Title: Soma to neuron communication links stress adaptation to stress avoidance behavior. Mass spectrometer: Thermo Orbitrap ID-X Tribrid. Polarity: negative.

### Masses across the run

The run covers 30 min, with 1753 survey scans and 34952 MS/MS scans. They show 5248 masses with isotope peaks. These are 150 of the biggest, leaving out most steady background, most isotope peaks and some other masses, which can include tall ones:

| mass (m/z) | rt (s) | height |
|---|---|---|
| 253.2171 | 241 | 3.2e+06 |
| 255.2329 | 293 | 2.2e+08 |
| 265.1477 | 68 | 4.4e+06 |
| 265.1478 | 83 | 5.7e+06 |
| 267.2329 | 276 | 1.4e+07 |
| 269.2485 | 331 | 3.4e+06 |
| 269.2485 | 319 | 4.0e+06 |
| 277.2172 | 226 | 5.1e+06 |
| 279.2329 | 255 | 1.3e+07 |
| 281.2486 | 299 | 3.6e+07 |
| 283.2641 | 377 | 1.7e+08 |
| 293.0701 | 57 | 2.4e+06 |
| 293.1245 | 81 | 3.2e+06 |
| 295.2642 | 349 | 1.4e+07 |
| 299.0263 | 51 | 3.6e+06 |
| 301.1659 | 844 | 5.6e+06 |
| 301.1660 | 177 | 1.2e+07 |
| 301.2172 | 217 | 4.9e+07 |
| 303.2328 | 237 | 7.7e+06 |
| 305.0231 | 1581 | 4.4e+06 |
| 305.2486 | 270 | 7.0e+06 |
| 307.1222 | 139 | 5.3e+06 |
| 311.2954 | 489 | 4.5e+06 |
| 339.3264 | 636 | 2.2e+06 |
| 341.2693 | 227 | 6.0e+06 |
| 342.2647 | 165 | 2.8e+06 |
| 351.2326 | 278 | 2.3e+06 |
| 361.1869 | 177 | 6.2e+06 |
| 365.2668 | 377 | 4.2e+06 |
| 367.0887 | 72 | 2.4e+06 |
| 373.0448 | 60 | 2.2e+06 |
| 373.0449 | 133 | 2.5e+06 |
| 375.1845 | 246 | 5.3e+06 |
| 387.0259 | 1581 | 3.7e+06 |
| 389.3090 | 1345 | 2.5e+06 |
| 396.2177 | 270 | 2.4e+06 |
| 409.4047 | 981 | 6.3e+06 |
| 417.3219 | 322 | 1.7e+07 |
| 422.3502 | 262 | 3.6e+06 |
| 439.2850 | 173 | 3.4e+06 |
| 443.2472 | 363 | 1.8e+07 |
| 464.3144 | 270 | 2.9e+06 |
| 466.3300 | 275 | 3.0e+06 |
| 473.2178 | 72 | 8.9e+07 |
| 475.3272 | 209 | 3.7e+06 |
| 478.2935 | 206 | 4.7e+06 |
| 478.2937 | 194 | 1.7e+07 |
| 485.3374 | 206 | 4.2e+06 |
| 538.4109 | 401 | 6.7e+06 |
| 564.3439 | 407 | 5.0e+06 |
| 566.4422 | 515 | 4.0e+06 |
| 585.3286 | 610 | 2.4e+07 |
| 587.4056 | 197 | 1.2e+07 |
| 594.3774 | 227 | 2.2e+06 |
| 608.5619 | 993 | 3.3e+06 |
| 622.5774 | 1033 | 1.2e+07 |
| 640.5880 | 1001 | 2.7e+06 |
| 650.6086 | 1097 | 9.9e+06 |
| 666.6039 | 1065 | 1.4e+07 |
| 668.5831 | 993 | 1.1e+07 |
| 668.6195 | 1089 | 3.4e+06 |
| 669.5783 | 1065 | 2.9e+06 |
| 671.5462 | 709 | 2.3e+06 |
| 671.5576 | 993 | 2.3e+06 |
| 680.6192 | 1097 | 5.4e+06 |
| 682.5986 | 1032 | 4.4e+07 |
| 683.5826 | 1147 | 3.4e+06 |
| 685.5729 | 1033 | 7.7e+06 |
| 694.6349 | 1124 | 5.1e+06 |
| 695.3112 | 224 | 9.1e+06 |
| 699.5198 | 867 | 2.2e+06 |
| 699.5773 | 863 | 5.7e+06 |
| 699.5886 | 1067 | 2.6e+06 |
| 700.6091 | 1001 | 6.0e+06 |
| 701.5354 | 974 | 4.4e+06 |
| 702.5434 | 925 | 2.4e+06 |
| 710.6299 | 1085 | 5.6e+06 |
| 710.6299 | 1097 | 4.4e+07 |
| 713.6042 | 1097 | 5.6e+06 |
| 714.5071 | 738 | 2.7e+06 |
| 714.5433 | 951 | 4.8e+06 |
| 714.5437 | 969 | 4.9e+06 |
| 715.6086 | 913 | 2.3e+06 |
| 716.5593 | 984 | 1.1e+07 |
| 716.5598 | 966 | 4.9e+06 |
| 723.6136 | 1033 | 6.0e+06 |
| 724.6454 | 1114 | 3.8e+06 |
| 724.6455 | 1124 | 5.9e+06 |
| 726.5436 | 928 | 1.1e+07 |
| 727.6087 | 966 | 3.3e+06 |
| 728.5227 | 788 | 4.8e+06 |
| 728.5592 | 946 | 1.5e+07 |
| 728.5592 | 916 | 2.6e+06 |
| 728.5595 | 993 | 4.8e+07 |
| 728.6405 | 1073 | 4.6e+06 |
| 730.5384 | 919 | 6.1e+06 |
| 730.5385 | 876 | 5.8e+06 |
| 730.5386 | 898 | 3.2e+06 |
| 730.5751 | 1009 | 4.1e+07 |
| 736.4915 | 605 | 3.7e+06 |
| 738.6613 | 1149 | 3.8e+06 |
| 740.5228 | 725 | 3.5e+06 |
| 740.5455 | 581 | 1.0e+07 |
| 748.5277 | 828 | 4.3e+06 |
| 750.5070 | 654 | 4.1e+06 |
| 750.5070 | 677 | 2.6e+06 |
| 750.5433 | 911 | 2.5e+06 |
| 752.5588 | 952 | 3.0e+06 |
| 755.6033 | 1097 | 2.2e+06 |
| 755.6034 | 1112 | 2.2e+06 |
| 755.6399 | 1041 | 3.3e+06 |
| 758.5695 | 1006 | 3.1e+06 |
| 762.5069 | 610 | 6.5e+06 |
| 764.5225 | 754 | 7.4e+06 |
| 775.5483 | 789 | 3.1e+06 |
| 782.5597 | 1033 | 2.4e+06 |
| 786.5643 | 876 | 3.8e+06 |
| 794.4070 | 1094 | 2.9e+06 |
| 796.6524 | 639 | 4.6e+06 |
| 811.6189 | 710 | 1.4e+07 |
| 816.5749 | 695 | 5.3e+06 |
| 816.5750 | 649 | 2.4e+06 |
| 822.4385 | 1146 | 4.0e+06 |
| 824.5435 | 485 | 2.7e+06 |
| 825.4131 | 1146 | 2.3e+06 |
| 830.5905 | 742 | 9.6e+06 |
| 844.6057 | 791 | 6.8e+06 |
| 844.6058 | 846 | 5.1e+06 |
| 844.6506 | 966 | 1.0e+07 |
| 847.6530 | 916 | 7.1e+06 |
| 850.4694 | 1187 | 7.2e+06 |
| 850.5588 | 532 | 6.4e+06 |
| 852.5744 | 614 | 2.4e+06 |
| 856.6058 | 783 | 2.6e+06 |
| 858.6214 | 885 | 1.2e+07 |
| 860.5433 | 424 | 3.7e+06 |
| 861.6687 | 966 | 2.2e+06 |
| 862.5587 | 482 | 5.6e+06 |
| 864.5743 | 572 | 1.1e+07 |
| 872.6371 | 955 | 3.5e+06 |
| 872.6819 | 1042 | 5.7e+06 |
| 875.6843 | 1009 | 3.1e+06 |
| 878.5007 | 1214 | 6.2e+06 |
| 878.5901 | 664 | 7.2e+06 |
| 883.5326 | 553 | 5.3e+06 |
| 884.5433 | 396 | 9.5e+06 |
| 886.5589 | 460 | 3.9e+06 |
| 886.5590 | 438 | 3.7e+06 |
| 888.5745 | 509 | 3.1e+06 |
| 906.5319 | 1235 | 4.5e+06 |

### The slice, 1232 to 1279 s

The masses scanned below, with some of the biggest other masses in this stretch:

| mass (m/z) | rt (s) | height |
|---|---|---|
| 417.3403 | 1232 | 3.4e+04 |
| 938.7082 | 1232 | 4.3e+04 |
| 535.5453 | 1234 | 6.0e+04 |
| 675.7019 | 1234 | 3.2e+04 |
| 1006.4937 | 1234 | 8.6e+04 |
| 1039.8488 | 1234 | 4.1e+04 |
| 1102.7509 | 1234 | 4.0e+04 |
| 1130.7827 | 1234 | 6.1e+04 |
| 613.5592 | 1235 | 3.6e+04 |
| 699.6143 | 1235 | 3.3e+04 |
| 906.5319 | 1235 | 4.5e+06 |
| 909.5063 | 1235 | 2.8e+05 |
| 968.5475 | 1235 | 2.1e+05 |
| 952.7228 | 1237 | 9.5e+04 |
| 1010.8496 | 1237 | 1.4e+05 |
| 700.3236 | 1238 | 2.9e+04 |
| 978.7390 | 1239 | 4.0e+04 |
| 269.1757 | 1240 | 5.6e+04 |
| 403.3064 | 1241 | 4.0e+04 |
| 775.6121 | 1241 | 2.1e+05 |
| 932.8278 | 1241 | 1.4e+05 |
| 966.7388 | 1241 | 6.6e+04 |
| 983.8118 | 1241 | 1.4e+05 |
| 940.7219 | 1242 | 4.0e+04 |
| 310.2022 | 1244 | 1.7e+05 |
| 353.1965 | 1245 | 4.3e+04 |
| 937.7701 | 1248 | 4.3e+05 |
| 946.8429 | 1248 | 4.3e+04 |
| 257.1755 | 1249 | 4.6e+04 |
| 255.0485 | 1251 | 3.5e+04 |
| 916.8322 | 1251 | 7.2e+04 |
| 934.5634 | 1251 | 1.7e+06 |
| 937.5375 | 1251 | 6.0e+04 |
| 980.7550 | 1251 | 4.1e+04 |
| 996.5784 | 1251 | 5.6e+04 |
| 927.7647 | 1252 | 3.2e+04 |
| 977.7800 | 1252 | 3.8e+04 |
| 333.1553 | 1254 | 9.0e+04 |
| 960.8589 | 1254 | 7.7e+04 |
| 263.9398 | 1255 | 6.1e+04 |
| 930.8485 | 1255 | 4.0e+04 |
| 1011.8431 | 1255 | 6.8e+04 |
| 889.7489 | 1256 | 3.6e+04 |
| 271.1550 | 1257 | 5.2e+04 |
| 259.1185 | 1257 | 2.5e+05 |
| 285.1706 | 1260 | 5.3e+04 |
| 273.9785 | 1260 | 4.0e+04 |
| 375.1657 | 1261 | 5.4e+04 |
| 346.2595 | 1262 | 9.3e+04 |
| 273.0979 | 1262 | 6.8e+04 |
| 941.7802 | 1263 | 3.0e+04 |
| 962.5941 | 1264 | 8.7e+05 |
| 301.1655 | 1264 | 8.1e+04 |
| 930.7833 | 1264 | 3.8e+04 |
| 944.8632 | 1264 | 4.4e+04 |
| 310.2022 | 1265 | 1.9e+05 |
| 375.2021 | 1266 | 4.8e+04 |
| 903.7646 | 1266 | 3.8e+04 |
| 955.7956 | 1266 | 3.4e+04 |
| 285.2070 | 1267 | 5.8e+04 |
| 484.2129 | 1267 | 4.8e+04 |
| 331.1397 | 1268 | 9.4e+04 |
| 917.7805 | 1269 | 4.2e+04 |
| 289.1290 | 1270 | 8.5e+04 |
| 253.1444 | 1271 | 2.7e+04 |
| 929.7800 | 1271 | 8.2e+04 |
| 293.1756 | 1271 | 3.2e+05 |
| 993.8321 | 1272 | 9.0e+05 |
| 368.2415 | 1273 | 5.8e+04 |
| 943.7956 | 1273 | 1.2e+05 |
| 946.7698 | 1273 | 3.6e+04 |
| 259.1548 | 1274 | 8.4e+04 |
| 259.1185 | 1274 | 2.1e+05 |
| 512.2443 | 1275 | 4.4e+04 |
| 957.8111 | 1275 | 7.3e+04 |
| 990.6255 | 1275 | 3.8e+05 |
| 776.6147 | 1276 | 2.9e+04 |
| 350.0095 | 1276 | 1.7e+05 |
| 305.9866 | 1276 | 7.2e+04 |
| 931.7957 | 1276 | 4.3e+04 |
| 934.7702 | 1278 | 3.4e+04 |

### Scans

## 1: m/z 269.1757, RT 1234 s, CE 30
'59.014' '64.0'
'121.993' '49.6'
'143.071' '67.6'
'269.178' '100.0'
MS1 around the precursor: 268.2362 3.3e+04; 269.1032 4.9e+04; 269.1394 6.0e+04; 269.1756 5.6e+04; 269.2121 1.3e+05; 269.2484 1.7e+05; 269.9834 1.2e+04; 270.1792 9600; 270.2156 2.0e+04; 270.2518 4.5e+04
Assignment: The ion is C15H25O4-.
Peaks:
  m/z 269.178 C15H25O4- (precursor)
  m/z 143.071 C7H11O3-
  m/z 59.014 C2H3O2-

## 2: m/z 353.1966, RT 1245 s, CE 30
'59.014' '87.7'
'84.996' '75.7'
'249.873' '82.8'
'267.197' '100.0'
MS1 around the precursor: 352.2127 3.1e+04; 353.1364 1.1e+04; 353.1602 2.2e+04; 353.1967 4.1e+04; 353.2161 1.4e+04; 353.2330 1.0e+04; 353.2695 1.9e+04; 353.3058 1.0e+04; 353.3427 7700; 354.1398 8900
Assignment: The ion is C19H29O6-.
Peaks:
  m/z 267.197 C16H27O3- (C3H2O3 lost)
  m/z 59.014 C2H3O2-

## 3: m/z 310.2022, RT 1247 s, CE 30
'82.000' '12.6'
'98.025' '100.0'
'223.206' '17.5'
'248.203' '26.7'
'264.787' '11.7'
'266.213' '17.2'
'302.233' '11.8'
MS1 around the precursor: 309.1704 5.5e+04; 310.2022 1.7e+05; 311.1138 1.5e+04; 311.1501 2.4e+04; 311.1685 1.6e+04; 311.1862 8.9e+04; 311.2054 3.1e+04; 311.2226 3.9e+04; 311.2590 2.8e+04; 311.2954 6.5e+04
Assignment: C17H28NO4-; most likely C17H29NO4 as [M-H]-. No structure assigned.
Peaks:
  m/z 266.213 C16H28NO2- (CO2 lost)
  m/z 248.203 C16H26NO- (CH2O3 lost)
  m/z 223.206 C15H27O- (C2HNO3 lost)
  m/z 98.025 C4H4NO2-

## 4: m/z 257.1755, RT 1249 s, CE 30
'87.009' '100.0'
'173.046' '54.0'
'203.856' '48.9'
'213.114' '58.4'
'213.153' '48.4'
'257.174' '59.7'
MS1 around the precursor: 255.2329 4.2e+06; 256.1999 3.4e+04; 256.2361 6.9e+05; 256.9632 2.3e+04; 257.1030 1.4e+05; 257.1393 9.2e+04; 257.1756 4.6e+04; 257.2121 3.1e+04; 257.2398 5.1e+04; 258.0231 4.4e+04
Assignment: The ion is C14H25O4-.
Peaks:
  m/z 257.174 C14H25O4- (precursor)
  m/z 213.114 C11H17O4- (C3H8 lost)
  m/z 87.009 C3H3O3-

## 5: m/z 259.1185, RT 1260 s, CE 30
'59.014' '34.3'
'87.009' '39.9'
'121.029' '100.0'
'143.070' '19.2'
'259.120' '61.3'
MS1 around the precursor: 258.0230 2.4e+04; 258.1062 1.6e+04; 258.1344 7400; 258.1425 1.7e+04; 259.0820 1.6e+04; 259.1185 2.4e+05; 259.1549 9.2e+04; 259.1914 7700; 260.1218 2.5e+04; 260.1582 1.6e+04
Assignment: The ion is C12H19O6-.
Peaks:
  m/z 259.120 C12H19O6- (precursor)
  m/z 121.029 C7H5O2-
  m/z 87.009 C3H3O3-
  m/z 59.014 C2H3O2-

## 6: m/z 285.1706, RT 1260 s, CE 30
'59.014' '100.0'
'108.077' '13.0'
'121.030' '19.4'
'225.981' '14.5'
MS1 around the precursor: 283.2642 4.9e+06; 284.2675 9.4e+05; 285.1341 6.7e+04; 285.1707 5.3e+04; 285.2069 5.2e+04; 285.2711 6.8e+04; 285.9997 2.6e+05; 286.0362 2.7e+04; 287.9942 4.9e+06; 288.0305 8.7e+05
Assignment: The ion is C15H25O5-.
Peaks:
  m/z 121.030 C7H5O2-
  m/z 59.014 C2H3O2-

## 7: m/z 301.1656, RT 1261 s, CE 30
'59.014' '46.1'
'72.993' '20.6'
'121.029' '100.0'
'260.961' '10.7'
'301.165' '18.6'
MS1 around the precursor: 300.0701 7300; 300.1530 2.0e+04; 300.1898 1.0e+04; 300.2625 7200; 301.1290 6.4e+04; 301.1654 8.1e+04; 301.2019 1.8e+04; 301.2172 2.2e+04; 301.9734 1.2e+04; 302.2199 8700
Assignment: The ion is C15H25O6-.
Peaks:
  m/z 301.165 C15H25O6- (precursor)
  m/z 121.029 C7H5O2-
  m/z 72.993 C2HO3-
  m/z 59.014 C2H3O2-

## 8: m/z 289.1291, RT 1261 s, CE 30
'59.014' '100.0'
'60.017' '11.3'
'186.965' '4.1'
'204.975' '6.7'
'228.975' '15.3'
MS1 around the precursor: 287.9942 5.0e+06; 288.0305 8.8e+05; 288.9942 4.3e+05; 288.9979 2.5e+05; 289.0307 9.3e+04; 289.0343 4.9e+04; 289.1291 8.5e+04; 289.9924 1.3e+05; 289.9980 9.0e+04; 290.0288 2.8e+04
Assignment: The ion is C13H21O7-. Another ion of the same compound would help confirm this.
Peaks:
  m/z 59.014 C2H3O2-

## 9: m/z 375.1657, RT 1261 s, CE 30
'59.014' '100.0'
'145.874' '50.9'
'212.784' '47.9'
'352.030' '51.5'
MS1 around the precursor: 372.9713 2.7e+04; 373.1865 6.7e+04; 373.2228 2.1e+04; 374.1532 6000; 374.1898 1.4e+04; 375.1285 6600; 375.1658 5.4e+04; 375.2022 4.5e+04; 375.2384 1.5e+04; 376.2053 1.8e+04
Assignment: Best ion formula, uncertain: C17H27O9-. This scan alone may not settle the call. Some main peaks are unassigned, so the spectrum may be mixed. The spectrum may be mixed.

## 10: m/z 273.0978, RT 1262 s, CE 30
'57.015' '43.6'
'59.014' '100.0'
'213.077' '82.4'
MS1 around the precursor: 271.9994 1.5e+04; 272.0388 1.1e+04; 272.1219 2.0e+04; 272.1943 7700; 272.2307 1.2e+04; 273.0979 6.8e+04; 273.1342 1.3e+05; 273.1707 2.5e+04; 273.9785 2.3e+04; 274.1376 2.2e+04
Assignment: The ion is C12H17O7-.
Peaks:
  m/z 213.077 C10H13O5- (C2H4O2 lost)
  m/z 59.014 C2H3O2-

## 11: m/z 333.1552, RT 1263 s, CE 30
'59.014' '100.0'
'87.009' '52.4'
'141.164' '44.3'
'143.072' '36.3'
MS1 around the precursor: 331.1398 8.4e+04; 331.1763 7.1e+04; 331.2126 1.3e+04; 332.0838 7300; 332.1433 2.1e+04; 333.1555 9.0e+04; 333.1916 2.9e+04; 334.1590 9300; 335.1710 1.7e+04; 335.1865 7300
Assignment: The ion is C15H25O8-.
Peaks:
  m/z 143.072 C7H11O3-
  m/z 141.164 C10H21-
  m/z 87.009 C3H3O3-
  m/z 59.014 C2H3O2-

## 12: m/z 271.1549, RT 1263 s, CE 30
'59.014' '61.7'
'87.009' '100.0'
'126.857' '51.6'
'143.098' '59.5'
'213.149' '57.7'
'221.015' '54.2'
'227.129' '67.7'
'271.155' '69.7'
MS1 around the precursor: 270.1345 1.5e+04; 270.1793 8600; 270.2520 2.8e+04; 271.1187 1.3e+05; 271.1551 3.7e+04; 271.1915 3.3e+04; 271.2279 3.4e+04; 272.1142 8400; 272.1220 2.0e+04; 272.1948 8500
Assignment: Best ion formula, uncertain: C14H23O5-. This scan alone may not settle the call. The spectrum may be mixed.
Peaks:
  m/z 271.155 C14H23O5- (precursor)
  m/z 227.129 C12H19O4- (C2H4O lost)
  m/z 213.149 C12H21O3- (C2H2O2 lost)
  m/z 87.009 C3H3O3-
  m/z 59.014 C2H3O2-

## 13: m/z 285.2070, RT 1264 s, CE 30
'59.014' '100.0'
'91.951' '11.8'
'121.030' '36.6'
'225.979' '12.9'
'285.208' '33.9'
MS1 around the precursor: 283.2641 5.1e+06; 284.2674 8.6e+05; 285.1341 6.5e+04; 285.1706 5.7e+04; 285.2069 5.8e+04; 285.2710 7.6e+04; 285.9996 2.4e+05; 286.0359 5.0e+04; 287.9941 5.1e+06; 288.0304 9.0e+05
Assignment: The ion is C16H29O4-.
Peaks:
  m/z 285.208 C16H29O4- (precursor)
  m/z 121.030 C7H5O2-
  m/z 59.014 C2H3O2-

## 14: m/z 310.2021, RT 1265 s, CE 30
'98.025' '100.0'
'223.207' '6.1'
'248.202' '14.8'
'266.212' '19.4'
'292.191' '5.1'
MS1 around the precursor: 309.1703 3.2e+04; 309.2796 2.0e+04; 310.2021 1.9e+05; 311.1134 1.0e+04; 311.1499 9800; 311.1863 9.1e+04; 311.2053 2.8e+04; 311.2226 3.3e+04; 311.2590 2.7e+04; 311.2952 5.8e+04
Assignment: C17H28NO4-; most likely C17H29NO4 as [M-H]-. No structure assigned.
Peaks:
  m/z 292.191 C17H26NO3- (H2O lost)
  m/z 266.212 C16H28NO2- (CO2 lost)
  m/z 248.202 C16H26NO- (CH2O3 lost)
  m/z 223.207 C15H27O- (C2HNO3 lost)
  m/z 98.025 C4H4NO2-

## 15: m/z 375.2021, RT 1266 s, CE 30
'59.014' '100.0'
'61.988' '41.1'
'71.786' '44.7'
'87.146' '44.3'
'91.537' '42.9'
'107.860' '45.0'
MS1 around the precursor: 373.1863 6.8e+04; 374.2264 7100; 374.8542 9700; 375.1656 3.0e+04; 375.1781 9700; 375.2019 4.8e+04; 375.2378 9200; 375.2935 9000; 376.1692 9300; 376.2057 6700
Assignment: Best ion formula, uncertain: C18H31O8-. Some main peaks are unassigned, so the spectrum may be mixed. The spectrum may be mixed.

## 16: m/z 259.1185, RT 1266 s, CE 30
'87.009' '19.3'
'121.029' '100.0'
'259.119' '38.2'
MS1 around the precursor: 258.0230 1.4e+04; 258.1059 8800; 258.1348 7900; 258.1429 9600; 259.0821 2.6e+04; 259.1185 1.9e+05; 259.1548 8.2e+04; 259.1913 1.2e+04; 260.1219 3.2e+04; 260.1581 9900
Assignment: The ion is C12H19O6-.
Peaks:
  m/z 259.119 C12H19O6- (precursor)
  m/z 121.029 C7H5O2-
  m/z 87.009 C3H3O3-

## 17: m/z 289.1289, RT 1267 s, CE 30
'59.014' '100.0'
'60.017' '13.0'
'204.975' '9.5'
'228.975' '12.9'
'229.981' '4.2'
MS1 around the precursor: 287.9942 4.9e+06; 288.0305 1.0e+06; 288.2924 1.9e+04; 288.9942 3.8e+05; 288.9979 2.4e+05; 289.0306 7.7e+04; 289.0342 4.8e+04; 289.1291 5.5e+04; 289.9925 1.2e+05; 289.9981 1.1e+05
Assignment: The ion is C13H21O7-. Another ion of the same compound would help confirm this.
Peaks:
  m/z 59.014 C2H3O2-

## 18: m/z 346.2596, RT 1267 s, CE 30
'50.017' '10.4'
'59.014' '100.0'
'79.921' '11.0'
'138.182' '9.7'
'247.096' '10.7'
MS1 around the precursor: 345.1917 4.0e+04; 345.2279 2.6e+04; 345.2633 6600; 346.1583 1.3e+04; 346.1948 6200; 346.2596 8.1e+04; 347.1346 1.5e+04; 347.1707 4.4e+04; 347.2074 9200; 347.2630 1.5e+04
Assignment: The ion is C18H36NO5-.
Peaks:
  m/z 59.014 C2H3O2-
  m/z 50.017 C4H2-•

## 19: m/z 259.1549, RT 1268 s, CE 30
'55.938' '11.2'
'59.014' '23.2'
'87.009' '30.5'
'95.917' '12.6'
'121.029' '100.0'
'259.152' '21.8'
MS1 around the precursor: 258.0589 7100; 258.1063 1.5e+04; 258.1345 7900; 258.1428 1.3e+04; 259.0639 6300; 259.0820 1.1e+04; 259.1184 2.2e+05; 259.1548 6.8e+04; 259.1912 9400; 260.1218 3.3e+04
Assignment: The ion is C13H23O5-.
Peaks:
  m/z 121.029 C7H5O2-
  m/z 87.009 C3H3O3-
  m/z 59.014 C2H3O2-

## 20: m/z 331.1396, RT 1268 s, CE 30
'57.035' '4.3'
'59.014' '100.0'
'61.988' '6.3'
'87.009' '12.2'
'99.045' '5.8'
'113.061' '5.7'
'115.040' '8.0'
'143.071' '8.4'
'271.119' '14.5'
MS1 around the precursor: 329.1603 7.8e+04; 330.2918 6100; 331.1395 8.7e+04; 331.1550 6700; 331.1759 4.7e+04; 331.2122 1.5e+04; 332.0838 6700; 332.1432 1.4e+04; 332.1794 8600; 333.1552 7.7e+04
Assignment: The ion is C15H23O8-.
Peaks:
  m/z 271.119 C13H19O6- (C2H4O2 lost)
  m/z 143.071 C7H11O3-
  m/z 115.040 C5H7O3-
  m/z 113.061 C6H9O2-
  m/z 99.045 C5H7O2-
  m/z 87.009 C3H3O3-
  m/z 59.014 C2H3O2-
  m/z 57.035 C3H5O-

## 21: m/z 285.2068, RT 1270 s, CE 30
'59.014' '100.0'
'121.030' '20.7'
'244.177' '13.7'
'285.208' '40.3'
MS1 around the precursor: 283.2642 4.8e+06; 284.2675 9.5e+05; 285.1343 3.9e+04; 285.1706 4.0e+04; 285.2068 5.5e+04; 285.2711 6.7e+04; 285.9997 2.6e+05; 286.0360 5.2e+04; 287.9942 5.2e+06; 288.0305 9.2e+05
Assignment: The ion is C16H29O4-.
Peaks:
  m/z 285.208 C16H29O4- (precursor)
  m/z 121.030 C7H5O2-
  m/z 59.014 C2H3O2-

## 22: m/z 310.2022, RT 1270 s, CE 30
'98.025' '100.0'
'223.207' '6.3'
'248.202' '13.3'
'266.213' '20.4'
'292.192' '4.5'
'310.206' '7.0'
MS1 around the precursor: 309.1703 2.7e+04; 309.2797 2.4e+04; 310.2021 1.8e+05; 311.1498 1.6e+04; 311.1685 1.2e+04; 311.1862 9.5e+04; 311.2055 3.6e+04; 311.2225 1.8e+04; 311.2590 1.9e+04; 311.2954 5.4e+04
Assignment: C17H28NO4-; most likely C17H29NO4 as [M-H]-. No structure assigned.
Peaks:
  m/z 292.192 C17H26NO3- (H2O lost)
  m/z 266.213 C16H28NO2- (CO2 lost)
  m/z 248.202 C16H26NO- (CH2O3 lost)
  m/z 223.207 C15H27O- (C2HNO3 lost)
  m/z 98.025 C4H4NO2-

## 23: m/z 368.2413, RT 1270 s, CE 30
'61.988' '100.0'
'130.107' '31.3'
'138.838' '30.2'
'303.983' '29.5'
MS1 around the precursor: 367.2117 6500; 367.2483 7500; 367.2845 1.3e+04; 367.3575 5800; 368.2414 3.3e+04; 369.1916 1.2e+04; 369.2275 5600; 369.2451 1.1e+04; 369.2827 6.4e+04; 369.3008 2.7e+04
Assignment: The ion is C18H35NNaO5-. Another ion of the same compound would help confirm this.

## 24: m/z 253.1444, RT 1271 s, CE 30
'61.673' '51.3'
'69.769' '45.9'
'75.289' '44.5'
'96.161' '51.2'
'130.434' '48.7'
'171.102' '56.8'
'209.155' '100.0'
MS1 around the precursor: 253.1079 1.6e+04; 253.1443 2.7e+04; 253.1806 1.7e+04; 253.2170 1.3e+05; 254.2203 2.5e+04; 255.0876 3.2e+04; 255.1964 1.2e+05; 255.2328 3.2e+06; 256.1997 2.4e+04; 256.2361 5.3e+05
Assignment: C14H21O4-; most likely C14H22O4 as [M-H]-. No structure assigned. The spectrum may be mixed.

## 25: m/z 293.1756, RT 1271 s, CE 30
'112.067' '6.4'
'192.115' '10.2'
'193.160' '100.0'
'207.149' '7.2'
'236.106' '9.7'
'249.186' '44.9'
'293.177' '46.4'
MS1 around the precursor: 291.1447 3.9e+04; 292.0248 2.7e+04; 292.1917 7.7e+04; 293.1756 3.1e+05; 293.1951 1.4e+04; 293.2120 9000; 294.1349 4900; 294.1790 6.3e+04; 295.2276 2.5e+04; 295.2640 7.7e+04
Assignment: The ion is C17H25O4-.
Peaks:
  m/z 293.177 C17H25O4- (precursor)
  m/z 249.186 C16H25O2- (CO2 lost)
  m/z 193.160 C13H21O-
  m/z 192.115 C12H16O2-•

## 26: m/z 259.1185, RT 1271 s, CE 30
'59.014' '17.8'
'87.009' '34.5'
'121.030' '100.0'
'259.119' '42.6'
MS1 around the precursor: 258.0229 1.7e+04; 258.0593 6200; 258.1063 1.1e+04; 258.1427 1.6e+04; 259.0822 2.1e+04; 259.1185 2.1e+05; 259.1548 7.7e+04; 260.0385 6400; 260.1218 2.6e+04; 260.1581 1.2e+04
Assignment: The ion is C12H19O6-.
Peaks:
  m/z 259.119 C12H19O6- (precursor)
  m/z 121.030 C7H5O2-
  m/z 87.009 C3H3O3-
  m/z 59.014 C2H3O2-

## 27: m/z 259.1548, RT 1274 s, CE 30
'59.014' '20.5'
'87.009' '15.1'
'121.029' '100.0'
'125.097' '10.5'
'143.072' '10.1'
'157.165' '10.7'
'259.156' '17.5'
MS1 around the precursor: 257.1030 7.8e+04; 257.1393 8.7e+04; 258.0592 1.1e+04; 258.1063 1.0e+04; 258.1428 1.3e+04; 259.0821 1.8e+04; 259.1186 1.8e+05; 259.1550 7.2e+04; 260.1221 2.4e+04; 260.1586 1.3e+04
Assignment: The ion is C13H23O5-.
Peaks:
  m/z 259.156 C13H23O5- (precursor)
  m/z 143.072 C7H11O3-
  m/z 125.097 C8H13O-
  m/z 121.029 C7H5O2-
  m/z 87.009 C3H3O3-
  m/z 59.014 C2H3O2-

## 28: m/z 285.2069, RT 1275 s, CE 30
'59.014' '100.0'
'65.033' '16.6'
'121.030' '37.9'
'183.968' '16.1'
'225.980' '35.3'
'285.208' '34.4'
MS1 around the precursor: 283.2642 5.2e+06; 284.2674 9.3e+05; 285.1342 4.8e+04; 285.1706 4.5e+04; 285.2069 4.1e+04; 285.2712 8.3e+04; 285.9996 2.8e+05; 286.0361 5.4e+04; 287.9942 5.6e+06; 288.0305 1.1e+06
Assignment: The ion is C16H29O4-.
Peaks:
  m/z 285.208 C16H29O4- (precursor)
  m/z 121.030 C7H5O2-
  m/z 59.014 C2H3O2-

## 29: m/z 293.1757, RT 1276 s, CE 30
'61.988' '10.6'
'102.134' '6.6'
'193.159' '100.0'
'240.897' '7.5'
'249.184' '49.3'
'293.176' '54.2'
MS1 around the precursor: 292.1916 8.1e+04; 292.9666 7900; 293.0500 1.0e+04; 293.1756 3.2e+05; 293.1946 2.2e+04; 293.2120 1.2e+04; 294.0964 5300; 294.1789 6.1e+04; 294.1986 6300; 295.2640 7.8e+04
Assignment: The ion is C17H25O4-.
Peaks:
  m/z 293.176 C17H25O4- (precursor)
  m/z 193.159 C13H21O-

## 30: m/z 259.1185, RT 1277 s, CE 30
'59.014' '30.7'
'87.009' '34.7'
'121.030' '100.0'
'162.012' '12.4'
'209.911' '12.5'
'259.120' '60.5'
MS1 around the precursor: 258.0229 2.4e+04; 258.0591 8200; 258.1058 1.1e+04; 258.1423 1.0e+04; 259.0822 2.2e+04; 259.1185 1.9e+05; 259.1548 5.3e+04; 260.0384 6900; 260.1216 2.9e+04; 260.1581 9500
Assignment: The ion is C12H19O6-.
Peaks:
  m/z 259.120 C12H19O6- (precursor)
  m/z 121.030 C7H5O2-
  m/z 87.009 C3H3O3-
  m/z 59.014 C2H3O2-

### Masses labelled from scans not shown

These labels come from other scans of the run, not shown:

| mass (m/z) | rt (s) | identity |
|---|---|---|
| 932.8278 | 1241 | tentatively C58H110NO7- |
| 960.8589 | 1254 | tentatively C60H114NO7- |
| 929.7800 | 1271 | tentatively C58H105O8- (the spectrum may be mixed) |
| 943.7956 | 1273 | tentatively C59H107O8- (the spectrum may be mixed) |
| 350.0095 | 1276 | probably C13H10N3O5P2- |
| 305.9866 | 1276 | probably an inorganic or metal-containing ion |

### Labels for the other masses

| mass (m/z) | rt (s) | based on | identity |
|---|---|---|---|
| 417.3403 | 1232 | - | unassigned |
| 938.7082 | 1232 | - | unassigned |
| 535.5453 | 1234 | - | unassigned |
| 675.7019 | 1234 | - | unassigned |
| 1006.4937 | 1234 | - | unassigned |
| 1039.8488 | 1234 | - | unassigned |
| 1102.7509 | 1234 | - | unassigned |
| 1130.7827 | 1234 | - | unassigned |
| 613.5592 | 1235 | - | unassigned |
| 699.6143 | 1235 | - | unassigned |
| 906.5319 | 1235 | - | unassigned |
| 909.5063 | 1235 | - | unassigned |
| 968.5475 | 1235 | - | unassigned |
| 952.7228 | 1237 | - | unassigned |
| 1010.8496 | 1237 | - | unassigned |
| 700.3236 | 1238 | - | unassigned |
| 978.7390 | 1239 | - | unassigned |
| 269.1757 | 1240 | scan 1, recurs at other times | C15H25O4- (perhaps background, or a peak's tail) |
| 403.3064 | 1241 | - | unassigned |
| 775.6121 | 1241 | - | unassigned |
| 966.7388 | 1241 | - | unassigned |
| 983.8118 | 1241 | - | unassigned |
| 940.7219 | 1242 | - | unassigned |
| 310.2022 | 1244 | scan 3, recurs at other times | probably C17H29NO4 [M-H]- (perhaps background, or a peak's tail) |
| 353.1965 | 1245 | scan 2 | C19H29O6- |
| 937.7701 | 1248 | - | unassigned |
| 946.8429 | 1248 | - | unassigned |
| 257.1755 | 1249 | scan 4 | C14H25O4- |
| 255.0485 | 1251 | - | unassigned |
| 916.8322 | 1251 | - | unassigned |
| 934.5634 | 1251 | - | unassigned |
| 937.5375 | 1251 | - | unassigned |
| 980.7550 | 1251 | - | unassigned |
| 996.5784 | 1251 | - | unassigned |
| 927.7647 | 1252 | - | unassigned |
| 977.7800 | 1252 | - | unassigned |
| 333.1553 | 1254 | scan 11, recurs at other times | C15H25O8- (perhaps background, or a peak's tail) |
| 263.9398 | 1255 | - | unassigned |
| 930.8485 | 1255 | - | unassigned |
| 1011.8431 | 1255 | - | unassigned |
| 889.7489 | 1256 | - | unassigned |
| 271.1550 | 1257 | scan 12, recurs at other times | tentatively C14H23O5- (the spectrum may be mixed) (perhaps background, or a peak's tail) |
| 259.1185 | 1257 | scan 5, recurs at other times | C12H19O6- (perhaps background, or a peak's tail) |
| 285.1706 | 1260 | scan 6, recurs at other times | C15H25O5- (perhaps background, or a peak's tail) |
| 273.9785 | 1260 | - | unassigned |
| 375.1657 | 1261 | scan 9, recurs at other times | tentatively C17H27O9- (the spectrum may be mixed) (perhaps background, or a peak's tail) |
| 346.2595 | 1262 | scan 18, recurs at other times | C18H36NO5- (perhaps background, or a peak's tail) |
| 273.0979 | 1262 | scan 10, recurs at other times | C12H17O7- (perhaps background, or a peak's tail) |
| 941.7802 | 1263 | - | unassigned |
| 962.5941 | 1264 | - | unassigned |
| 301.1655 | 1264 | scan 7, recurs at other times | C15H25O6- (perhaps background, or a peak's tail) |
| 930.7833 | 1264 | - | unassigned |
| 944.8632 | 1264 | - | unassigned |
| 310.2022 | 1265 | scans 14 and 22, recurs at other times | probably C17H29NO4 [M-H]- (perhaps background, or a peak's tail) |
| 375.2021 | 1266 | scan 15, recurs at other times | tentatively C18H31O8- (the spectrum may be mixed) (perhaps background, or a peak's tail) |
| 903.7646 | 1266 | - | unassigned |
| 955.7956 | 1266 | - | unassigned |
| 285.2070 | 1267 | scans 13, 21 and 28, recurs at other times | C16H29O4- (perhaps background, or a peak's tail) |
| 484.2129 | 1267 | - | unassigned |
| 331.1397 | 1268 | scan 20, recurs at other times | C15H23O8- (perhaps background, or a peak's tail) |
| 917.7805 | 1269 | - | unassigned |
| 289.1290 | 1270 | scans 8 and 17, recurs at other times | probably C13H21O7- (perhaps background, or a peak's tail) |
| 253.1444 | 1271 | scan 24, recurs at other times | probably C14H22O4 [M-H]- (the spectrum may be mixed) (perhaps background, or a peak's tail) |
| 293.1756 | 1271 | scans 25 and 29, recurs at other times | C17H25O4- (perhaps background, or a peak's tail) |
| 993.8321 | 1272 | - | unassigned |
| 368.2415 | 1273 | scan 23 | probably C18H35NNaO5- |
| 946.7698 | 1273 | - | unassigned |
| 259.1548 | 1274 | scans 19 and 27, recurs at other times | C13H23O5- (perhaps background, or a peak's tail) |
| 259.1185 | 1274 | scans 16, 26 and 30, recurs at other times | C12H19O6- (perhaps background, or a peak's tail) |
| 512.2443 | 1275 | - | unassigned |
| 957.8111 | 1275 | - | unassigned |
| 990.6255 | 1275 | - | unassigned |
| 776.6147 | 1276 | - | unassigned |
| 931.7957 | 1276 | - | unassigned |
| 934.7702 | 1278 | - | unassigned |